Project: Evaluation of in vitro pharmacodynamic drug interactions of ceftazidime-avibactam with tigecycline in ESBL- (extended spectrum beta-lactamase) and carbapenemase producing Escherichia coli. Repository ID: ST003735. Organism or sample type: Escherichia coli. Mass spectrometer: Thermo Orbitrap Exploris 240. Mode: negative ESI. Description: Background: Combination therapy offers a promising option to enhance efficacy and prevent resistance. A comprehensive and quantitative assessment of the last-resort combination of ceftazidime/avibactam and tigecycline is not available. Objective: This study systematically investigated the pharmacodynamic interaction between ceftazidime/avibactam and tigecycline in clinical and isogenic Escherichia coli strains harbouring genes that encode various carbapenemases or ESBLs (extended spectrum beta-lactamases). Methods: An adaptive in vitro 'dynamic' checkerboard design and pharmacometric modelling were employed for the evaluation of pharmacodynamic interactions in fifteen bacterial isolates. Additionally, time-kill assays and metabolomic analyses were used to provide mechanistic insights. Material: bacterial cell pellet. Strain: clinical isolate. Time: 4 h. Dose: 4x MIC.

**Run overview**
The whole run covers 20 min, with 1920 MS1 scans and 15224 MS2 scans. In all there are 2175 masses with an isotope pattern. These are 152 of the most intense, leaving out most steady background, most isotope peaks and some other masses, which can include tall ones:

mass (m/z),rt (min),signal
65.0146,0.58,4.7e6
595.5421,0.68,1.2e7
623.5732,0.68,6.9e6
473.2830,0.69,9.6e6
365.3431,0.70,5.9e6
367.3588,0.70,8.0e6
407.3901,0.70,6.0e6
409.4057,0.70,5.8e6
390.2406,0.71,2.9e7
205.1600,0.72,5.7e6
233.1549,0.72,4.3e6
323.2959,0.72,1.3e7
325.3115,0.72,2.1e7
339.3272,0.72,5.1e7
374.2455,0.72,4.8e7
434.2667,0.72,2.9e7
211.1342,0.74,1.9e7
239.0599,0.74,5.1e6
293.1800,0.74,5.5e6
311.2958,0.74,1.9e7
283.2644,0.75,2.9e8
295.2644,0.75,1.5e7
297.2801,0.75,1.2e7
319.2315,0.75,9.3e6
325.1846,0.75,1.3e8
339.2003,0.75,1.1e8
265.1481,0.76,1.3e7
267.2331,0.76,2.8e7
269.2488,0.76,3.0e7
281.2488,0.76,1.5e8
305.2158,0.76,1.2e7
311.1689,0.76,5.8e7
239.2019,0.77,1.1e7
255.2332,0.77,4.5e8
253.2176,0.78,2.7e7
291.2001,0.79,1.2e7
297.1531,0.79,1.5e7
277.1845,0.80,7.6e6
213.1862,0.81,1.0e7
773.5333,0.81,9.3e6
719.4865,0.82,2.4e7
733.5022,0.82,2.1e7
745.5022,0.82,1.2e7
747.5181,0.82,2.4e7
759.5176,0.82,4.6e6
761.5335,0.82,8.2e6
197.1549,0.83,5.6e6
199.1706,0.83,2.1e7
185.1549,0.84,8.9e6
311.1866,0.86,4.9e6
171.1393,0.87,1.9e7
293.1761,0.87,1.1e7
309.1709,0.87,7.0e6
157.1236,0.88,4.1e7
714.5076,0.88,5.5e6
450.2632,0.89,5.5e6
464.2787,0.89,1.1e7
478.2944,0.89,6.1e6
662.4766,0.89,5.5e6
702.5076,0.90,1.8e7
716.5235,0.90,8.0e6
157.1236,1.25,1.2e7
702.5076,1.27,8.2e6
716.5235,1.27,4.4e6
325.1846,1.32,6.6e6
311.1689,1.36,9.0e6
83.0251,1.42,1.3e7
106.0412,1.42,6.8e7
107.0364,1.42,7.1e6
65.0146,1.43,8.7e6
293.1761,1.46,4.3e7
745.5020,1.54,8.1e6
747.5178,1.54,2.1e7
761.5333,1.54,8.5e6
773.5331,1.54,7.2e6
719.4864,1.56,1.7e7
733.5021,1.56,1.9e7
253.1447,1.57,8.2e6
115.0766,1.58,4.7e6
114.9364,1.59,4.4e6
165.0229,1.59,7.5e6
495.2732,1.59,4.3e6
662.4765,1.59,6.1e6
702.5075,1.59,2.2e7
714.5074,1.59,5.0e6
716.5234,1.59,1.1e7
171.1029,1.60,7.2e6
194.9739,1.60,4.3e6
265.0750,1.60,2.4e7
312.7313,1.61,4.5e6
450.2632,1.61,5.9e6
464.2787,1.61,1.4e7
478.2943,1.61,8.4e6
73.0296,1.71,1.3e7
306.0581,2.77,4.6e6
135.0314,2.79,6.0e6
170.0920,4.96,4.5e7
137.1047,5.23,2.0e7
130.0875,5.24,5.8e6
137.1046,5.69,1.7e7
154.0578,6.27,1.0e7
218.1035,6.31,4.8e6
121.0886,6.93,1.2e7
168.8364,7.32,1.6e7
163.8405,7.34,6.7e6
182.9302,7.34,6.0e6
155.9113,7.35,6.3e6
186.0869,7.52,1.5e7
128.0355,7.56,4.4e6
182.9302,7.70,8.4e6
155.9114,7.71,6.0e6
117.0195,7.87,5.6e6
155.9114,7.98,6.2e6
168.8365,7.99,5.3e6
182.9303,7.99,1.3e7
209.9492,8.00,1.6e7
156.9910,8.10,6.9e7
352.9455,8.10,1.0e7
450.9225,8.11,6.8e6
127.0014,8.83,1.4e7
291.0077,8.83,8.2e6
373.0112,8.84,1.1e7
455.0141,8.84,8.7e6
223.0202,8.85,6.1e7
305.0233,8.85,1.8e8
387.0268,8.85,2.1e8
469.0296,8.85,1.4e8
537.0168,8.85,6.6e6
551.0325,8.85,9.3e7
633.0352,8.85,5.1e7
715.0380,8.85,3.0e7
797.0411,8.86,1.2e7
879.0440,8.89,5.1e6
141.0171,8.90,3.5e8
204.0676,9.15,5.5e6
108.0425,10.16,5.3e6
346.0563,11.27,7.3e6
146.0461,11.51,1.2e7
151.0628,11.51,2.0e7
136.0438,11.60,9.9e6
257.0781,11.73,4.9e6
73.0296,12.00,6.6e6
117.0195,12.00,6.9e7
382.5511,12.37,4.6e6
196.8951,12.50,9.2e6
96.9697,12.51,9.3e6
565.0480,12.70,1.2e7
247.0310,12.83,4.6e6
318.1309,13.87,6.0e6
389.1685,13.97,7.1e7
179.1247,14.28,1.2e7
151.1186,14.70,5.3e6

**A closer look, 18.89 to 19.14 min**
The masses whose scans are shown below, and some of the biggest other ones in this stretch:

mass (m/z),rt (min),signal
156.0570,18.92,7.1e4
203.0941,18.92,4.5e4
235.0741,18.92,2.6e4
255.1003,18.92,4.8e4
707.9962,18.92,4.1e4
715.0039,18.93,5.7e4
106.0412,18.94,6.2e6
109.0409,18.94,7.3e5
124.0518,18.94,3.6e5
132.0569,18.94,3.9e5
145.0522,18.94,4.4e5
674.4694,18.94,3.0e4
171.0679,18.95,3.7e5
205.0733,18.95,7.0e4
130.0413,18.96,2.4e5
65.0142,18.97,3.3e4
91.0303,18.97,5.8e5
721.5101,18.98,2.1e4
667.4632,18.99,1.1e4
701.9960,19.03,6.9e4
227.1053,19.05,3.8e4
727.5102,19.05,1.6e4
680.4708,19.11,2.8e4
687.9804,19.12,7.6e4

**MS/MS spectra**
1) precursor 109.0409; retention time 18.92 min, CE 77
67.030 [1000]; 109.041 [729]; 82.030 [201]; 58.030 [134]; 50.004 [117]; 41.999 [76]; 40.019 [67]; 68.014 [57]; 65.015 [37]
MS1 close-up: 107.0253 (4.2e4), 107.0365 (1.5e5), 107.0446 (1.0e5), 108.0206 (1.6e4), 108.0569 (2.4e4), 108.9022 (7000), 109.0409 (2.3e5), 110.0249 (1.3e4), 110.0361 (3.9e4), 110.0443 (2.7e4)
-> C5H5N2O-; most likely C5H6N2O as [M-H]-. No structure assigned.
Chance of each structure for C5H6N2O [M-H]-: 30% N-[(Z)-2-cyanoethenyl]acetamide, CC(=O)NC=CC#N; 8% N-(1-cyanoethenyl)acetamide, C=C(C#N)NC(C)=O; 62% none of these
Fragment ions: 109.041 precursor; 82.030 C4H4NO- (loss of HCN); 68.014 C3H2NO- (loss of C2H3N); 67.030 C3H3N2- (loss of C2H2O); 50.004 C3N- (loss of C2H5NO); 41.999 CNO- (loss of C4H5N); 40.019 C2H2N- (loss of C3H3NO)

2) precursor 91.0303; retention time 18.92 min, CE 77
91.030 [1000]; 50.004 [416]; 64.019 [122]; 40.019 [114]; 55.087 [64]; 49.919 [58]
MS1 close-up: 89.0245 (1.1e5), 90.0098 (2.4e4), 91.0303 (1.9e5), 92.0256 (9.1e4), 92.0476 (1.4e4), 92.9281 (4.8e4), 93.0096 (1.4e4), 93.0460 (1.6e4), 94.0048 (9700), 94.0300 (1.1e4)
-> Ion formula C5H3N2-; adduct and structure open.
Fragment ions: 91.030 precursor; 64.019 C4H2N- (loss of HCN); 50.004 C3N- (loss of C2H3N)

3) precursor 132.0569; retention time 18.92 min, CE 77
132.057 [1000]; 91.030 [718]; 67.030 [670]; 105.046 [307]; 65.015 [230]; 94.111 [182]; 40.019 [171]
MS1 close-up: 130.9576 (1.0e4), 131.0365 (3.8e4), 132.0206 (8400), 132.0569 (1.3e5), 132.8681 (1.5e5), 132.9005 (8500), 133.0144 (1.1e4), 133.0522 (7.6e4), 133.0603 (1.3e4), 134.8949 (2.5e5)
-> Ion formula C7H6N3-; adduct and structure open.
Fragment ions: 132.057 precursor; 105.046 C6H5N2- (loss of HCN); 91.030 C5H3N2- (loss of C2H3N); 67.030 C3H3N2- (loss of C4H3N); 65.015 C3HN2- (loss of C4H5N); 40.019 C2H2N- (loss of C5H4N2)

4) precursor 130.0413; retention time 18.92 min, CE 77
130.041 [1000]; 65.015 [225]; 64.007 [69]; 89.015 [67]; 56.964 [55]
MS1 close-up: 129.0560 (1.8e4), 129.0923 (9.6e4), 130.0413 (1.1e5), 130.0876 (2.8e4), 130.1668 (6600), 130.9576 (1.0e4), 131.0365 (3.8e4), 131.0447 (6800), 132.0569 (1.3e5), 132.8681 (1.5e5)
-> C7H4N3-; most likely C7H5N3 as [M-H]-. No structure assigned. Class: Organonitrogen compounds.
Chance of each structure for C7H5N3 [M-H]-: 40% 2-methylprop-1-ene-1,1,3-tricarbonitrile, CC(CC#N)=C(C#N)C#N; 8% 2-(1,3-dihydropyrrol-2-ylidene)propanedinitrile, N#CC(C#N)=C1CC=CN1; 5% but-2-ene-1,1,4-tricarbonitrile, N#CCC=CC(C#N)C#N; 47% none of these
Fragment ions: 130.041 precursor; 65.015 C3HN2- (loss of C4H3N); 64.007 C3N2-•

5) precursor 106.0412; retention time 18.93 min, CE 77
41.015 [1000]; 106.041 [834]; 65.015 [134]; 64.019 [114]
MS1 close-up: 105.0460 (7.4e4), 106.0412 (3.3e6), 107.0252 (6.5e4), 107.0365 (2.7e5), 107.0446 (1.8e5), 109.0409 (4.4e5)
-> C5H4N3-; most likely C5H5N3 as [M-H]-. No structure assigned.
Chance of each structure for C5H5N3 [M-H]-: 10% 5-ethynyl-1H-imidazol-2-amine, C#Cc1cnc(N)[nH]1; 4% CC(CC#N)=NC#N (in silico); 86% none of these
Fragment ions: 106.041 precursor; 65.015 C3HN2- (loss of C2H3N); 64.019 C4H2N- (loss of CH2N2)

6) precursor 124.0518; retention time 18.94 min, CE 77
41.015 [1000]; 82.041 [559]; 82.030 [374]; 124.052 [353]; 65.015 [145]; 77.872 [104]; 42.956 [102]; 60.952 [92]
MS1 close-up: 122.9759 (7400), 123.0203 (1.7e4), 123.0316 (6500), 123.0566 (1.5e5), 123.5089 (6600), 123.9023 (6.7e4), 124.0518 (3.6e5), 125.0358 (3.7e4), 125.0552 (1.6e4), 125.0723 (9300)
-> Ion formula C5H6N3O-; adduct and structure open.
Fragment ions: 124.052 precursor; 82.041 C3H4N3- (loss of C2H2O); 82.030 C4H4NO- (loss of CH2N2); 65.015 C3HN2- (loss of C2H5NO)

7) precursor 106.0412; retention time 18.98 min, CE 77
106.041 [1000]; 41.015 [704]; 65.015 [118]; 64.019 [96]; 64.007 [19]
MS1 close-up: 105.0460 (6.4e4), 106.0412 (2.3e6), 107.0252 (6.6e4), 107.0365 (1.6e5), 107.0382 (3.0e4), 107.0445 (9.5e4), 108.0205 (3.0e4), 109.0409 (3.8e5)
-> Ion formula C5H4N3-; adduct and structure open.
Fragment ions: 106.041 precursor; 65.015 C3HN2- (loss of C2H3N); 64.019 C4H2N- (loss of CH2N2)

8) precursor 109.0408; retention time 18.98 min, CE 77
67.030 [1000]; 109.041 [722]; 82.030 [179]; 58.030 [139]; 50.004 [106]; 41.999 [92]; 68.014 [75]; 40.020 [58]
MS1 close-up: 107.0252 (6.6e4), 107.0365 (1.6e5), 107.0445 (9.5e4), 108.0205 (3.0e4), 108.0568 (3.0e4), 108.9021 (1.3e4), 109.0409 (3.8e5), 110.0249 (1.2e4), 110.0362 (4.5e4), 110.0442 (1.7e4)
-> C5H5N2O-; most likely C5H6N2O as [M-H]-. No structure assigned.
Chance of each structure for C5H6N2O [M-H]-: 31% N-[(Z)-2-cyanoethenyl]acetamide, CC(=O)NC=CC#N; 12% N-(1-cyanoethenyl)acetamide, C=C(C#N)NC(C)=O; 4% 1-Acetylimidazole, CC(=O)n1ccnc1; 53% none of these
Fragment ions: 109.041 precursor; 82.030 C4H4NO- (loss of HCN); 68.014 C3H2NO- (loss of C2H3N); 67.030 C3H3N2- (loss of C2H2O); 50.004 C3N- (loss of C2H5NO); 41.999 CNO- (loss of C4H5N); 40.020 C2H2N- (loss of C3H3NO)

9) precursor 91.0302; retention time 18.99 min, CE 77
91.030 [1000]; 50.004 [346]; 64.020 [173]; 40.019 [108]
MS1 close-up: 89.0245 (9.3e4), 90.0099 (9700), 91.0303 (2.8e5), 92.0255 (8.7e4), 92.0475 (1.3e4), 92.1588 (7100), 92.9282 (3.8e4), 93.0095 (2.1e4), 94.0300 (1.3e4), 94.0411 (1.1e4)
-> Ion formula C5H3N2-; adduct and structure open.
Fragment ions: 91.030 precursor; 64.020 C4H2N- (loss of HCN); 50.004 C3N- (loss of C2H3N)

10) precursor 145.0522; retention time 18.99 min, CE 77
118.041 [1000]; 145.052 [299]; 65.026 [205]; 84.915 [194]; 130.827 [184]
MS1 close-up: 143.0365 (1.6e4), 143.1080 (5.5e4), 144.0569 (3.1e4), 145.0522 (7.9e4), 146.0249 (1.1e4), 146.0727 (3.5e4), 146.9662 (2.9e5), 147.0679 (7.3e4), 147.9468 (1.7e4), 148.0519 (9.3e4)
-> C7H5N4-; most likely C7H6N4 as [M-H]-. No structure assigned.
Fragment ions: 145.052 precursor; 118.041 C6H4N3- (loss of HCN)

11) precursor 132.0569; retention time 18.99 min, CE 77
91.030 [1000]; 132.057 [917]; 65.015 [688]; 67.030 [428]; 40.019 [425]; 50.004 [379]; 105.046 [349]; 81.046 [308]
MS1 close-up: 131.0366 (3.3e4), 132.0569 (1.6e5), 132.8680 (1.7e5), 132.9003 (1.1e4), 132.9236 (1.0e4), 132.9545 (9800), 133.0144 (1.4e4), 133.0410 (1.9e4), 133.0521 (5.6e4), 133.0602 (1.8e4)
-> Ion formula C7H6N3-; adduct and structure open.
Fragment ions: 132.057 precursor; 105.046 C6H5N2- (loss of HCN); 91.030 C5H3N2- (loss of C2H3N); 67.030 C3H3N2- (loss of C4H3N); 65.015 C3HN2- (loss of C4H5N); 50.004 C3N- (loss of C4H6N2); 40.019 C2H2N- (loss of C5H4N2)

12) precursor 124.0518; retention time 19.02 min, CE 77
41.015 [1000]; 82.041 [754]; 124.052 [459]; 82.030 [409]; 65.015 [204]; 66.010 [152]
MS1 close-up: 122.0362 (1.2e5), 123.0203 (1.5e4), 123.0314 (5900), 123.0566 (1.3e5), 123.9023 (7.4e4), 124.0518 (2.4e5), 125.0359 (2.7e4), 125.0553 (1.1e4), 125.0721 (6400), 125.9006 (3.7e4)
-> Ion formula C5H6N3O-; adduct and structure open.
Fragment ions: 124.052 precursor; 82.041 C3H4N3- (loss of C2H2O); 82.030 C4H4NO- (loss of CH2N2); 65.015 C3HN2- (loss of C2H5NO)

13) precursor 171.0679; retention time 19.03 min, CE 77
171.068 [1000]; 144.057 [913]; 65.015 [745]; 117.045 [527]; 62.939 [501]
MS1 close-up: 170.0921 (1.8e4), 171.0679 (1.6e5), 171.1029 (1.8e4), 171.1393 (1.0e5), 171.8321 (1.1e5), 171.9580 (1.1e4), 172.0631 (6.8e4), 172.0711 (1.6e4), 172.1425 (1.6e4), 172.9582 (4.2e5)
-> C9H7N4-; most likely C9H8N4 as [M-H]-. No structure assigned.
Chance of each structure for C9H8N4 [M-H]-: 6% C=C1CC(C)=NC(C#N)=C(C#N)N1; 4% 2-(2,3-diaminophenyl)propanedinitrile, N#CC(C#N)c1cccc(N)c1N; 90% none of these
Fragment ions: 171.068 precursor; 144.057 C8H6N3- (loss of HCN); 117.045 C7H5N2- (loss of C2H2N2); 65.015 C3HN2-

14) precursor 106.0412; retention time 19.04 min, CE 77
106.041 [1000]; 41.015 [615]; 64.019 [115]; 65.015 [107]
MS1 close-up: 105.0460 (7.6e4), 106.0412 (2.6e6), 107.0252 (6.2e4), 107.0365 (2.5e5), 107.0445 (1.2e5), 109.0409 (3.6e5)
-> C5H4N3-; most likely C5H5N3 as [M-H]-. No structure assigned.
Chance of each structure for C5H5N3 [M-H]-: 10% 5-ethynyl-1H-imidazol-2-amine, C#Cc1cnc(N)[nH]1; 4% CC(CC#N)=NC#N (in silico); 86% none of these
Fragment ions: 106.041 precursor; 65.015 C3HN2- (loss of C2H3N); 64.019 C4H2N- (loss of CH2N2)

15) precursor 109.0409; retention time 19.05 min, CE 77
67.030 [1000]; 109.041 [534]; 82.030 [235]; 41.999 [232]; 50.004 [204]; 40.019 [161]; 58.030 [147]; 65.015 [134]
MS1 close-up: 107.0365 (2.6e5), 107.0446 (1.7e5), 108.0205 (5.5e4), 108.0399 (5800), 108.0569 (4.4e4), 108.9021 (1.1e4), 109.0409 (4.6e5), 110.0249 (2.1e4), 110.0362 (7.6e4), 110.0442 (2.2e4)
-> C5H5N2O-; most likely C5H6N2O as [M-H]-. No structure assigned.
Chance of each structure for C5H6N2O [M-H]-: 30% N-[(Z)-2-cyanoethenyl]acetamide, CC(=O)NC=CC#N; 8% N-(1-cyanoethenyl)acetamide, C=C(C#N)NC(C)=O; 62% none of these
Fragment ions: 109.041 precursor; 82.030 C4H4NO- (loss of HCN); 67.030 C3H3N2- (loss of C2H2O); 65.015 C3HN2- (loss of C2H4O); 50.004 C3N- (loss of C2H5NO); 41.999 CNO- (loss of C4H5N); 40.019 C2H2N- (loss of C3H3NO)

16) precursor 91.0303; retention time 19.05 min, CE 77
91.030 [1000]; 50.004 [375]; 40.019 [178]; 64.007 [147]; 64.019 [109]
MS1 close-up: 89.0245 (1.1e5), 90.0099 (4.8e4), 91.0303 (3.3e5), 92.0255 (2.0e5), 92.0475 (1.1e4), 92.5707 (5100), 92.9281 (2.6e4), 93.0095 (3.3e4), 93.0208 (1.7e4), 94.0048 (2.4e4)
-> Ion formula C5H3N2-; adduct and structure open.
Fragment ions: 91.030 precursor; 64.019 C4H2N- (loss of HCN); 64.007 C3N2-•; 50.004 C3N- (loss of C2H3N)

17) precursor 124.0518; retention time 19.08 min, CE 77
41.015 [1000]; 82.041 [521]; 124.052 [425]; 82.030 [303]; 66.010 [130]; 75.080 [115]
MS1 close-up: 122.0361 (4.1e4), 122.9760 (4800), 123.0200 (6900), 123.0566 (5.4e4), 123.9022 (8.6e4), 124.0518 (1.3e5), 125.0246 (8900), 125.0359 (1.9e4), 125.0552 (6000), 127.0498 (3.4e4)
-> Ion formula C5H6N3O-; adduct and structure open.
Fragment ions: 124.052 precursor; 82.041 C3H4N3- (loss of C2H2O); 82.030 C4H4NO- (loss of CH2N2)

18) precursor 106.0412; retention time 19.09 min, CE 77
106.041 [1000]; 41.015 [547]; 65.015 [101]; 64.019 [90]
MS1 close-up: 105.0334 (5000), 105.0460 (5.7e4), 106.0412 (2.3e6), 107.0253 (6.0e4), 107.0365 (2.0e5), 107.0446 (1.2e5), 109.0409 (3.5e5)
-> C5H4N3-; most likely C5H5N3 as [M-H]-. No structure assigned.
Chance of each structure for C5H5N3 [M-H]-: 10% 5-ethynyl-1H-imidazol-2-amine, C#Cc1cnc(N)[nH]1; 4% CC(CC#N)=NC#N (in silico); 86% none of these
Fragment ions: 106.041 precursor; 65.015 C3HN2- (loss of C2H3N); 64.019 C4H2N- (loss of CH2N2)

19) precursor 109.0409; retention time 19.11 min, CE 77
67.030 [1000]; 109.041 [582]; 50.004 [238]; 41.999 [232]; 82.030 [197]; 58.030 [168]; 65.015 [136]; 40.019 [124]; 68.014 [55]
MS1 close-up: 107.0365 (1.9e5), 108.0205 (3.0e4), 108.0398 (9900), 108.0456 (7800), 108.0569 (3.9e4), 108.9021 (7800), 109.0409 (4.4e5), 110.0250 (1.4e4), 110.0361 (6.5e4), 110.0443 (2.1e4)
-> C5H5N2O-; most likely C5H6N2O as [M-H]-. No structure assigned.
Chance of each structure for C5H6N2O [M-H]-: 30% N-[(Z)-2-cyanoethenyl]acetamide, CC(=O)NC=CC#N; 8% N-(1-cyanoethenyl)acetamide, C=C(C#N)NC(C)=O; 62% none of these
Fragment ions: 109.041 precursor; 82.030 C4H4NO- (loss of HCN); 68.014 C3H2NO- (loss of C2H3N); 67.030 C3H3N2- (loss of C2H2O); 65.015 C3HN2- (loss of C2H4O); 50.004 C3N- (loss of C2H5NO); 41.999 CNO- (loss of C4H5N); 40.019 C2H2N- (loss of C3H3NO)

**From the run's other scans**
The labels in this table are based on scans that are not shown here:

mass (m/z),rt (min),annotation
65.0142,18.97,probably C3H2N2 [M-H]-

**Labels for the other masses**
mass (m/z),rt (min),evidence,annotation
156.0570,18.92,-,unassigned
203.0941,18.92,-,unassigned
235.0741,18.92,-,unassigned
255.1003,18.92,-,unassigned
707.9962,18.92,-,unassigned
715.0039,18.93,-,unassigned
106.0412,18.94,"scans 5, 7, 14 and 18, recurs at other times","probably C5H5N3 [M-H]- (perhaps background, or a peak's tail)"
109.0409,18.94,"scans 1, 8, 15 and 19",probably C5H6N2O [M-H]-
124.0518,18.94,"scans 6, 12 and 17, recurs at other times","C5H6N3O- (perhaps background, or a peak's tail)"
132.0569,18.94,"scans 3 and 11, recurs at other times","C7H6N3- (perhaps background, or a peak's tail)"
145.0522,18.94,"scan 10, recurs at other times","probably C7H6N4 [M-H]- (perhaps background, or a peak's tail)"
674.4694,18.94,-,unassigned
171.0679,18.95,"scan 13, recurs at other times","probably C9H8N4 [M-H]- (perhaps background, or a peak's tail)"
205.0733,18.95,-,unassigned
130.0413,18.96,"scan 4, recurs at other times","probably C7H5N3 [M-H]- (perhaps background, or a peak's tail)"
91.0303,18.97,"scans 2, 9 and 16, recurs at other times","C5H3N2- (perhaps background, or a peak's tail)"
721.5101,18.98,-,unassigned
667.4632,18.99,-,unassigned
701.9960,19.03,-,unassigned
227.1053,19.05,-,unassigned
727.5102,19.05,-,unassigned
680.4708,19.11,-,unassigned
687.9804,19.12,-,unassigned